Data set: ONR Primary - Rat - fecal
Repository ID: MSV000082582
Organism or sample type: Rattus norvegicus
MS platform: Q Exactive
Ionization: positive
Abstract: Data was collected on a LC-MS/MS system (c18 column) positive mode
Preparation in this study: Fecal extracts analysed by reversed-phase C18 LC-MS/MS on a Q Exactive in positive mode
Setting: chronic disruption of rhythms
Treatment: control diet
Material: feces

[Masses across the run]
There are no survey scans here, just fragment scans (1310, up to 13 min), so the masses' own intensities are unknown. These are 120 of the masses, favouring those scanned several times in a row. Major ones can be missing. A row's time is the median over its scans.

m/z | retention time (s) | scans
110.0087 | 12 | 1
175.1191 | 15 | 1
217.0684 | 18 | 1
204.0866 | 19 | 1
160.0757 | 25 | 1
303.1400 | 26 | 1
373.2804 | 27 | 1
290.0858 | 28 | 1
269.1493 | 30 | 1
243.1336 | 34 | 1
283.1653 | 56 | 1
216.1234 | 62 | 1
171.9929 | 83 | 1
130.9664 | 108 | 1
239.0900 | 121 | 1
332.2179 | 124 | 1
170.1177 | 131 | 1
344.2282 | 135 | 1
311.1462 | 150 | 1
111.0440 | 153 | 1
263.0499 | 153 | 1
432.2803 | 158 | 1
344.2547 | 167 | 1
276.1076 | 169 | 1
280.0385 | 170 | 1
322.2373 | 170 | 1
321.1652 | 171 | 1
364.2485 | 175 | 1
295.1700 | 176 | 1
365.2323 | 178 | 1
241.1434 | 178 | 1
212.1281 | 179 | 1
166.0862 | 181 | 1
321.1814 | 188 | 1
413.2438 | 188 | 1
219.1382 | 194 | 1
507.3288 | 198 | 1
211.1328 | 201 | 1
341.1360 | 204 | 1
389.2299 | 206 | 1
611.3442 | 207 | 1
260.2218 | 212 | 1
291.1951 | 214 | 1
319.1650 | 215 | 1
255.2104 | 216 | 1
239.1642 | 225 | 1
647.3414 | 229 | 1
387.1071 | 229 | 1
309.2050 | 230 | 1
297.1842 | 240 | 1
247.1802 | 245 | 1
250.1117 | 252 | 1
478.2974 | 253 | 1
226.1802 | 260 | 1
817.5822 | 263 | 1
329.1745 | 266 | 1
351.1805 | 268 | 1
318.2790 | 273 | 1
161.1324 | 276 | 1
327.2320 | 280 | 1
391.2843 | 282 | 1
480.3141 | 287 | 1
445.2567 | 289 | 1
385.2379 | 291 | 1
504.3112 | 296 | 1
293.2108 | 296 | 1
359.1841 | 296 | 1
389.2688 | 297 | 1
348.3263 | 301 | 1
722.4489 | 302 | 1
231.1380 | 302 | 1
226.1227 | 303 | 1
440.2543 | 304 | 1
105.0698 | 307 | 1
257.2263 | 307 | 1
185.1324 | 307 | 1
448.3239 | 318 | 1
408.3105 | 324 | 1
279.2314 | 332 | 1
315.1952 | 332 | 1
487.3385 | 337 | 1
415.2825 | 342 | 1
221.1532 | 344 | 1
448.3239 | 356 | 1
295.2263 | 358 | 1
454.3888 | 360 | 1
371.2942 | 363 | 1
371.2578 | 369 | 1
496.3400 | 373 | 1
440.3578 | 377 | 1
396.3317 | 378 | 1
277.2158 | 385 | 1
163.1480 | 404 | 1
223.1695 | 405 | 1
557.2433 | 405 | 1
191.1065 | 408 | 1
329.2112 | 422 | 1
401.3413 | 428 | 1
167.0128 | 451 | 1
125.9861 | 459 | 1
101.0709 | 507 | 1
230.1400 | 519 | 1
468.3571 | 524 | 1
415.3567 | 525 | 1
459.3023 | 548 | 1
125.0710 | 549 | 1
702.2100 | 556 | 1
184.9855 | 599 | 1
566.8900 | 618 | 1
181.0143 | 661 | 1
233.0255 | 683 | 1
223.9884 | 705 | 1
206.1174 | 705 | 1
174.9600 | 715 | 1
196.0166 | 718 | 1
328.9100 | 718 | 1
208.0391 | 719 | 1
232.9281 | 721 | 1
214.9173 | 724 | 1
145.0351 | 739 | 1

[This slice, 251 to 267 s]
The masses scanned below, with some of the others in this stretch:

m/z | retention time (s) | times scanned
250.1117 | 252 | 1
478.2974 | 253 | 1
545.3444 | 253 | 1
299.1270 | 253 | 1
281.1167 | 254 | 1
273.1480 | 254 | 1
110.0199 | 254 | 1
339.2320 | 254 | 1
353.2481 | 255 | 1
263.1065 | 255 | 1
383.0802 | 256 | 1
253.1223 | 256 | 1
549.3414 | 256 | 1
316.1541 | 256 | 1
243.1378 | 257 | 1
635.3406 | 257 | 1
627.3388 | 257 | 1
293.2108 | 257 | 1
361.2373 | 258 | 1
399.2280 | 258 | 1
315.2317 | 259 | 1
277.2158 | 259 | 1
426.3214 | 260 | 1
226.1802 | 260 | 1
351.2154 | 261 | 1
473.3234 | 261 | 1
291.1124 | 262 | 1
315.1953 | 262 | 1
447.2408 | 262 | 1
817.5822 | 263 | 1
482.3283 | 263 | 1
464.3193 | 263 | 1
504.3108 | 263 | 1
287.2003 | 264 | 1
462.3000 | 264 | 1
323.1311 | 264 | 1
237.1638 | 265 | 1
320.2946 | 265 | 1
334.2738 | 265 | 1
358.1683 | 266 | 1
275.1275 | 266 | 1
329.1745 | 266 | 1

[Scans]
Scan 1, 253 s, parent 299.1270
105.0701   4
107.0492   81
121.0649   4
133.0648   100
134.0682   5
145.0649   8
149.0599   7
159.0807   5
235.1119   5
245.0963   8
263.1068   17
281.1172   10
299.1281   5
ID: Neutral formula C18H18O4 ([M+H]+); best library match Enterolactone, SMILES O=C1OCC(Cc2cccc(O)c2)C1Cc1cccc(O)c1. Class: Lignans, neolignans and related compounds / Furanoid lignans.
Fragment ions:
299.1281: C18H19O4+ (precursor)
281.1172: C18H17O3+ (loss of H2O)
263.1068: C18H15O2+ (loss of 2 H2O)
245.0963: C18H13O+ (loss of 3 H2O)
235.1119: C17H15O+ (loss of CH2O2 + H2O)
159.0807: C11H11O+
149.0599: C9H9O2+
145.0649: C10H9O+
133.0648: C9H9O+
121.0649: C8H9O+
107.0492: C7H7O+ from *Cc1cccc(O)c1
105.0701: C8H9+

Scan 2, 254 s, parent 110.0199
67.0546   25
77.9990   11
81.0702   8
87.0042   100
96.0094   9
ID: Unassigned.

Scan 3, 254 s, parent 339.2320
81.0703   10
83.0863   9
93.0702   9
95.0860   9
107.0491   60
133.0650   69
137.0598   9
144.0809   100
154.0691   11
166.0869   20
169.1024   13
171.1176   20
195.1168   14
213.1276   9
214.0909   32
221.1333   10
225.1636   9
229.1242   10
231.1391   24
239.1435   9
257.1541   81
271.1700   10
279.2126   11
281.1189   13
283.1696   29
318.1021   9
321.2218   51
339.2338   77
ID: Ion formula probably C23H31O2+. A better scan would help confirm this.
Fragment ions:
339.2338: C23H31O2+ (precursor)
321.2218: C23H29O+ (loss of H2O)
283.1696: C19H23O2+ (loss of C4H8)
271.1700: C18H23O2+ (loss of C5H8)
257.1541: C17H21O2+ (loss of C6H10)
239.1435: C17H19O+
231.1391: C15H19O2+
225.1636: C17H21+
221.1333: C17H17+
213.1276: C15H17O+
195.1168: C15H15+
171.1176: C13H15+
137.0598: C8H9O2+
133.0650: C9H9O+
107.0491: C7H7O+
95.0860: C7H11+
93.0702: C7H9+
83.0863: C6H11+
81.0703: C6H9+

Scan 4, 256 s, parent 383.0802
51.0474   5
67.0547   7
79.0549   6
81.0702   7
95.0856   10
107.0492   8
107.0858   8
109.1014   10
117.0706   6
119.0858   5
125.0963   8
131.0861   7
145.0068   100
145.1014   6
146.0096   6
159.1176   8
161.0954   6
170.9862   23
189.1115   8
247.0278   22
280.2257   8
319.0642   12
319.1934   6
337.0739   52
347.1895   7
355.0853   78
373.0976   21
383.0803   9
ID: Ion formula probably C18H15N4O4S+.
Fragment ions:
383.0803: C18H15N4O4S+ (precursor)
355.0853: C17H15N4O3S+ (loss of CO)
319.0642: C17H11N4OS+ (loss of CH2O2 + H2O)
247.0278: C10H7N4O2S+
170.9862: C5H3N2O3S+
145.0068: C4H5N2O2S+
131.0861: C10H11+
117.0706: C9H9+
107.0492: C7H7O+
81.0702: C6H9+
79.0549: C6H7+
67.0547: C5H7+

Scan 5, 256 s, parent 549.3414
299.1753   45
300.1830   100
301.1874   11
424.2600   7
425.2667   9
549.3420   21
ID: Ion formula probably C32H45N4O4+. A better scan would help confirm this.
Fragment ions:
549.3420: C32H45N4O4+ (precursor)
424.2600: C25H34N3O3+
300.1830: C18H24N2O2+•
299.1753: C18H23N2O2+

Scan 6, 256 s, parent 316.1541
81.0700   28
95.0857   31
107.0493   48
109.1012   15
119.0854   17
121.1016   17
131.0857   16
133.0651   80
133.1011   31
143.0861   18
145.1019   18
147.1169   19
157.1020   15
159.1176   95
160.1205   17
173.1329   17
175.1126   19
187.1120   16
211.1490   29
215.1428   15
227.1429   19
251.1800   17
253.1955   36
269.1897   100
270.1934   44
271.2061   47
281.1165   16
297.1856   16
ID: Appears at about the same time as scan 1, and together they fit one molecule, C18H18O4, as [M+H]+ there and [M+NH4]+ here. The ion is then C18H22NO4+.
Fragment ions:
281.1165: C18H17O3+ (loss of H2O + NH3)
227.1429: C16H19O+ (loss of C2H3NO3)
215.1428: C15H19O+
211.1490: C16H19+
187.1120: C13H15O+
175.1126: C12H15O+
173.1329: C13H17+
159.1176: C12H15+
157.1020: C12H13+
147.1169: C11H15+
145.1019: C11H13+
143.0861: C11H11+
133.1011: C10H13+
133.0651: C9H9O+
131.0857: C10H11+
121.1016: C9H13+
119.0854: C9H11+
109.1012: C8H13+
107.0493: C7H7O+
95.0857: C7H11+
81.0700: C6H9+

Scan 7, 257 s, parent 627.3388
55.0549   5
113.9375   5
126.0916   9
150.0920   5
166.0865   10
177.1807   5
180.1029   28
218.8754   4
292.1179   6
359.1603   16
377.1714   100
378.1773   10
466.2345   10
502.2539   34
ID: Ion formula probably C33H47N4O8+.
Fragment ions:
502.2539: C26H36N3O7+
466.2345: C26H32N3O5+
377.1714: C19H25N2O6+
359.1603: C19H23N2O5+
292.1179: C15H18NO5+
180.1029: C10H14NO2+
166.0865: C9H12NO2+
150.0920: C9H12NO+
126.0916: C7H12NO+
55.0549: C4H7+

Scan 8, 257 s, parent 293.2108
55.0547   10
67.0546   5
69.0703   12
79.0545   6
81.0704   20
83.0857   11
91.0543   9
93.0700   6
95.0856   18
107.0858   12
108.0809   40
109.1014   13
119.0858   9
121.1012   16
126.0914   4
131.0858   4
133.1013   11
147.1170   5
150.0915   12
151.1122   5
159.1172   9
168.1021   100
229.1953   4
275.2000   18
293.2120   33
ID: Ion formula C18H29O3+; adduct and structure open.

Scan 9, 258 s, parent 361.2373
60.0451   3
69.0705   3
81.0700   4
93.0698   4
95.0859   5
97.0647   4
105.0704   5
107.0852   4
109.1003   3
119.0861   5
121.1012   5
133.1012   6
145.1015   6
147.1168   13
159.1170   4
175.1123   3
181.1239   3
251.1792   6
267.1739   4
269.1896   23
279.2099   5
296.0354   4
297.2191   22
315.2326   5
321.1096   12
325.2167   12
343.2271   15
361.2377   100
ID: Likely formula C22H32O4 ([M+H]+, ion C22H33O4+).
Fragment ions:
361.2377: C22H33O4+ (precursor)
343.2271: C22H31O3+ (loss of H2O)
325.2167: C22H29O2+ (loss of 2 H2O)
315.2326: C21H31O2+ (loss of CH2O2)
279.2099: C21H27+
269.1896: C19H25O+ (loss of C3H8O3)
267.1739: C19H23O+
251.1792: C19H23+
175.1123: C12H15O+
159.1170: C12H15+
147.1168: C11H15+
145.1015: C11H13+
133.1012: C10H13+
121.1012: C9H13+
119.0861: C9H11+
107.0852: C8H11+
105.0704: C8H9+
97.0647: C6H9O+
95.0859: C7H11+
93.0698: C7H9+
81.0700: C6H9+
69.0705: C5H9+
Ranked candidates for C22H32O4 [M+H]+:
CC(C(=O)O)C1CCC2C3CCC4CC5CCC4(C)C3(O5)C(=O)CC12C, p=0.09
CC(C(=O)O)C1CCC2C3CCC4CC(=O)CCC4(C)C3C(=O)CC12C, p=0.04
CC(C(=O)O)C1CCC2C3CC(=O)C4CC(=O)CCC4(C)C3CCC12C (in silico), p=0.03
something else, p=0.84

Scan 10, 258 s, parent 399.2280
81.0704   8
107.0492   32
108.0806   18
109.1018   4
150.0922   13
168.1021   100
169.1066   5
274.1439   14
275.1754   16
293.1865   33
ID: Likely formula C23H30N2O4 ([M+H]+, ion C23H31N2O4+).
Fragment ions:
293.1865: C16H25N2O3+
275.1754: C16H23N2O2+
274.1439: C16H20NO3+
168.1021: C9H14NO2+
150.0922: C9H12NO+
109.1018: C8H13+
108.0806: C7H10N+
107.0492: C7H7O+
81.0704: C6H9+

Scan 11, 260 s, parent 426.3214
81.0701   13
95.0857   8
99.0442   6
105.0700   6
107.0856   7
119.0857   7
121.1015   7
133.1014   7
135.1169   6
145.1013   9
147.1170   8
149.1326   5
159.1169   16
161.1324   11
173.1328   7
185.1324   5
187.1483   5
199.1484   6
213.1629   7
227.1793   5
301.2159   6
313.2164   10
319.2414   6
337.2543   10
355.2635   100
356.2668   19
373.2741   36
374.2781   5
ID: [M+NH4]+ of C24H40O5, probably Muricholic acid, CC(CCC(=O)O)C1CCC2C3C(O)C(O)C4CC(O)CCC4(C)C3CCC12C. Class: Steroids and steroid derivatives.
Fragment ions:
373.2741: C24H37O3+ (loss of 2 H2O + NH3)
355.2635: C24H35O2+
337.2543: C24H33O+
313.2164: C21H29O2+
227.1793: C17H23+
199.1484: C15H19+
187.1483: C14H19+
185.1324: C14H17+
173.1328: C13H17+
161.1324: C12H17+
159.1169: C12H15+
149.1326: C11H17+
147.1170: C11H15+
145.1013: C11H13+
135.1169: C10H15+
133.1014: C10H13+
121.1015: C9H13+
119.0857: C9H11+
107.0856: C8H11+
105.0700: C8H9+
99.0442: C5H7O2+
95.0857: C7H11+
81.0701: C6H9+
Ranked candidates for C24H40O5 [M+NH4]+:
Muricholic acid, CC(CCC(=O)O)C1CCC2C3C(O)C(O)C4CC(O)CCC4(C)C3CCC12C, p=0.72
CC(CCC(=O)O)C1CCC2C3C(O)CC4CC(O)CCC4(C)C3C(O)CC12C, p=0.05
something else, p=0.23

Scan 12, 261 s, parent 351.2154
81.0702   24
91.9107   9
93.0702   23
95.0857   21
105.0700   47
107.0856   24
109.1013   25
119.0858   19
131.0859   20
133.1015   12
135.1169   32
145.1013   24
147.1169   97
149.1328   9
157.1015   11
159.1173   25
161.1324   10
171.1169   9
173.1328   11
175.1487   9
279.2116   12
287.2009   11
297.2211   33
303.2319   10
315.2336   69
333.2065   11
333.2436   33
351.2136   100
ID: Mass differences fit H2O to 333.2065, CH2O2 + H2O to 287.2009. Fragments with one fitting formula: 173.1328 C13H17+, 171.1169 C13H15+, 161.1324 C12H17+, 159.1173 C12H15+, 157.1015 C12H13+, 149.1328 C11H17+, 147.1169 C11H15+, 145.1013 C11H13+, 135.1169 C10H15+, 133.1015 C10H13+, 131.0859 C10H11+, 119.0858 C9H11+, 109.1013 C8H13+, 107.0856 C8H11+, 105.0700 C8H9+, 95.0857 C7H11+, 93.0702 C7H9+, 81.0702 C6H9+.

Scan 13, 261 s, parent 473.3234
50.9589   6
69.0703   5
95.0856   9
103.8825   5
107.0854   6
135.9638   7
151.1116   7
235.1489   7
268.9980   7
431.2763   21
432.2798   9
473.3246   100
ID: Mass differences fit C3H6 to 431.2763. Fragments with one fitting formula: 107.0854 C8H11+, 95.0856 C7H11+, 69.0703 C5H9+.

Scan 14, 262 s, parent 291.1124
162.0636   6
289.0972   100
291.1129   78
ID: Ion formula probably C18H15N2O2+. A better scan would help confirm this.

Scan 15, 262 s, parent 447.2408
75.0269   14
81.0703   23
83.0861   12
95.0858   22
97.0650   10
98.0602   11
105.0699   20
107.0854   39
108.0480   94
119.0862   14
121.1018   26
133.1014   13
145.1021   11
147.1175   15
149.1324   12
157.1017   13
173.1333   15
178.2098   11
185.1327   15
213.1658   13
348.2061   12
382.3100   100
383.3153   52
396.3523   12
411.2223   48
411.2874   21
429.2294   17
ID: Fragments with one fitting formula: 173.1333 C13H17+, 157.1017 C12H13+, 149.1324 C11H17+, 147.1175 C11H15+, 133.1014 C10H13+, 121.1018 C9H13+, 119.0862 C9H11+, 107.0854 C8H11+, 105.0699 C8H9+, 98.0602 C5H8NO+, 97.0650 C6H9O+, 95.0858 C7H11+, 83.0861 C6H11+, 81.0703 C6H9+.

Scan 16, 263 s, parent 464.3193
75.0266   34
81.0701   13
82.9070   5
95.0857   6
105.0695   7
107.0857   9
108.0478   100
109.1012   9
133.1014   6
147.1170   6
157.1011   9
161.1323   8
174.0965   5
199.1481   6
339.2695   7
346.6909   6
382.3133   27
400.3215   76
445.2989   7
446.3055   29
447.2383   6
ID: Ion formula probably C27H46NO3S+.
Fragment ions:
400.3215: C26H42NO2+ (loss of CH4OS)
382.3133: C23H44NOS+ (loss of C4H2O2)
339.2695: C24H35O+
199.1481: C15H19+
161.1323: C12H17+
157.1011: C12H13+
147.1170: C11H15+
133.1014: C10H13+
109.1012: C8H13+
108.0478: C3H10NOS+
107.0857: C8H11+
105.0695: C8H9+
95.0857: C7H11+
81.0701: C6H9+
75.0266: C3H7S+
Ranked candidates for C27H47NO4S [M+H-H2O]+:
CC(CCC(=O)NCCS(C)=O)C1CCC2C3C(O)CC4CC(O)CCC4(C)C3CCC12C, p=0.17
CC(CCC(=O)NCCS(C)=O)C1CCC2C3CC(O)C4CC(O)CCC4(C)C3CCC12C (in silico), p=0.12
something else, p=0.71

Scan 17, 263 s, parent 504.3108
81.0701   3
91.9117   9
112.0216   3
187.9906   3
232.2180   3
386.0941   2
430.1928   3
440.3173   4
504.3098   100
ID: Ion formula C27H47NNaO4S+; adduct and structure open. This ion alone may not settle the call.

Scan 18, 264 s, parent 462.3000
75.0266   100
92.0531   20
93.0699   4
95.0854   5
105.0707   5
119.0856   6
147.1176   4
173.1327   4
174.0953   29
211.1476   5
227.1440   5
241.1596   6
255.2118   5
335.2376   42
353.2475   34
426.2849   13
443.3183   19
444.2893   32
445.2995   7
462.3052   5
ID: Mass differences fit H2O to 444.2893. Fragments with one fitting formula: 119.0856 C9H11+, 95.0854 C7H11+. Ranked ion formulas (unconfirmed): C22H44N3O5S+ 0.09.

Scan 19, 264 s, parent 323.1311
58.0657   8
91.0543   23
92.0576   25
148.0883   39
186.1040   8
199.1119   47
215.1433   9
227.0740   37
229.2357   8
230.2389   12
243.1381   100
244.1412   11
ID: Fragments with one fitting formula: 91.0543 C7H7+, 58.0657 C3H8N+. Ranked ion formulas (unconfirmed): C17H23O4S+ 0.19.

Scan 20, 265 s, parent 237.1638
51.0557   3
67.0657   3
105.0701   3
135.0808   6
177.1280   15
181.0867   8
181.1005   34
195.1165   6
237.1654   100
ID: Ion formula C18H21+; adduct and structure open. A better scan would help confirm this.
Fragment ions:
237.1654: C18H21+ (precursor)
195.1165: C15H15+ (loss of C3H6)
181.1005: C14H13+ (loss of C4H8)
105.0701: C8H9+

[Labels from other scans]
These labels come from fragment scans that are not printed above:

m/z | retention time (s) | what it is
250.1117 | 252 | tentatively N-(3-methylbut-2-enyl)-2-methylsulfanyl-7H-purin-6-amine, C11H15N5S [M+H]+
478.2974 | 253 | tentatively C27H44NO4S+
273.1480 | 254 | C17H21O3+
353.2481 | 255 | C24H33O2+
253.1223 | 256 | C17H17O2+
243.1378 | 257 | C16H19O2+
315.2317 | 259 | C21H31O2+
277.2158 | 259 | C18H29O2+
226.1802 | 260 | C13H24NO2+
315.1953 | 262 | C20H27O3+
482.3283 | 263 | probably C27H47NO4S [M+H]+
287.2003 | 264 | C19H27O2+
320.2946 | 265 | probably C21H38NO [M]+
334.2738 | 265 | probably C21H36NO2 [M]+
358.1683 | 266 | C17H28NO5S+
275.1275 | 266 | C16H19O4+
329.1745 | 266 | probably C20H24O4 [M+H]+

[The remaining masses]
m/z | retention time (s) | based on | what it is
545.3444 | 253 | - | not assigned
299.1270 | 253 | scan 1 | putatively Enterolactone, C18H18O4 [M+H]+
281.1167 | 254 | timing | probably [M+H-H2O]+ of the molecule that gives 299.1270 (putatively Enterolactone)
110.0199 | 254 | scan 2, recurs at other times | not assigned (perhaps background, or a peak's tail)
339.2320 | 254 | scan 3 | tentatively C23H31O2+
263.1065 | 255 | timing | probably [M+H-2H2O]+ of the molecule that gives 299.1270 (putatively Enterolactone)
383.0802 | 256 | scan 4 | tentatively C18H15N4O4S+
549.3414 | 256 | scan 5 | tentatively C32H45N4O4+
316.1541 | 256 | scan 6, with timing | probably [M+NH4]+ of the molecule that gives 299.1270 (putatively Enterolactone)
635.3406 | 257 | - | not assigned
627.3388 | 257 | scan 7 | tentatively C33H47N4O8+
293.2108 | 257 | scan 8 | probably C18H29O3+
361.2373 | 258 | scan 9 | probably C22H32O4 [M+H]+
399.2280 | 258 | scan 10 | probably C23H30N2O4 [M+H]+
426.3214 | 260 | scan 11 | likely Muricholic acid, C24H40O5 [M+NH4]+
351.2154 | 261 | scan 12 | not assigned
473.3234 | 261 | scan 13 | not assigned
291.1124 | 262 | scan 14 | tentatively C18H15N2O2+
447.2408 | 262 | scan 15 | not assigned
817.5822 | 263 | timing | probably [2M+H]+ of the molecule that gives 426.3214 (likely Muricholic acid)
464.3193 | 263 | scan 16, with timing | probably [M+H-H2O]+ of the molecule that gives 482.3283 (C27H47NO4S)
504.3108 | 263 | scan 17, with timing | probably [M+Na]+ of the molecule that gives 482.3283 (C27H47NO4S)
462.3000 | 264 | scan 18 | not assigned
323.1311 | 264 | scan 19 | not assigned
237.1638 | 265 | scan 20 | probably C18H21+

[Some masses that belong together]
- At 253 s, 4 masses probably come from one molecule, putatively Enterolactone (C18H18O4): 299.1270 [M+H]+, 316.1541 [M+NH4]+, 281.1167 [M+H-H2O]+ and 263.1065 [M+H-2H2O]+.
- At 260 s, 2 masses probably come from one molecule, likely Muricholic acid (C24H40O5): 426.3214 [M+NH4]+ and 817.5822 [2M+H]+.
- At 263 s, 3 masses probably come from one molecule, C27H47NO4S: 482.3283 [M+H]+, 504.3108 [M+Na]+ and 464.3193 [M+H-H2O]+.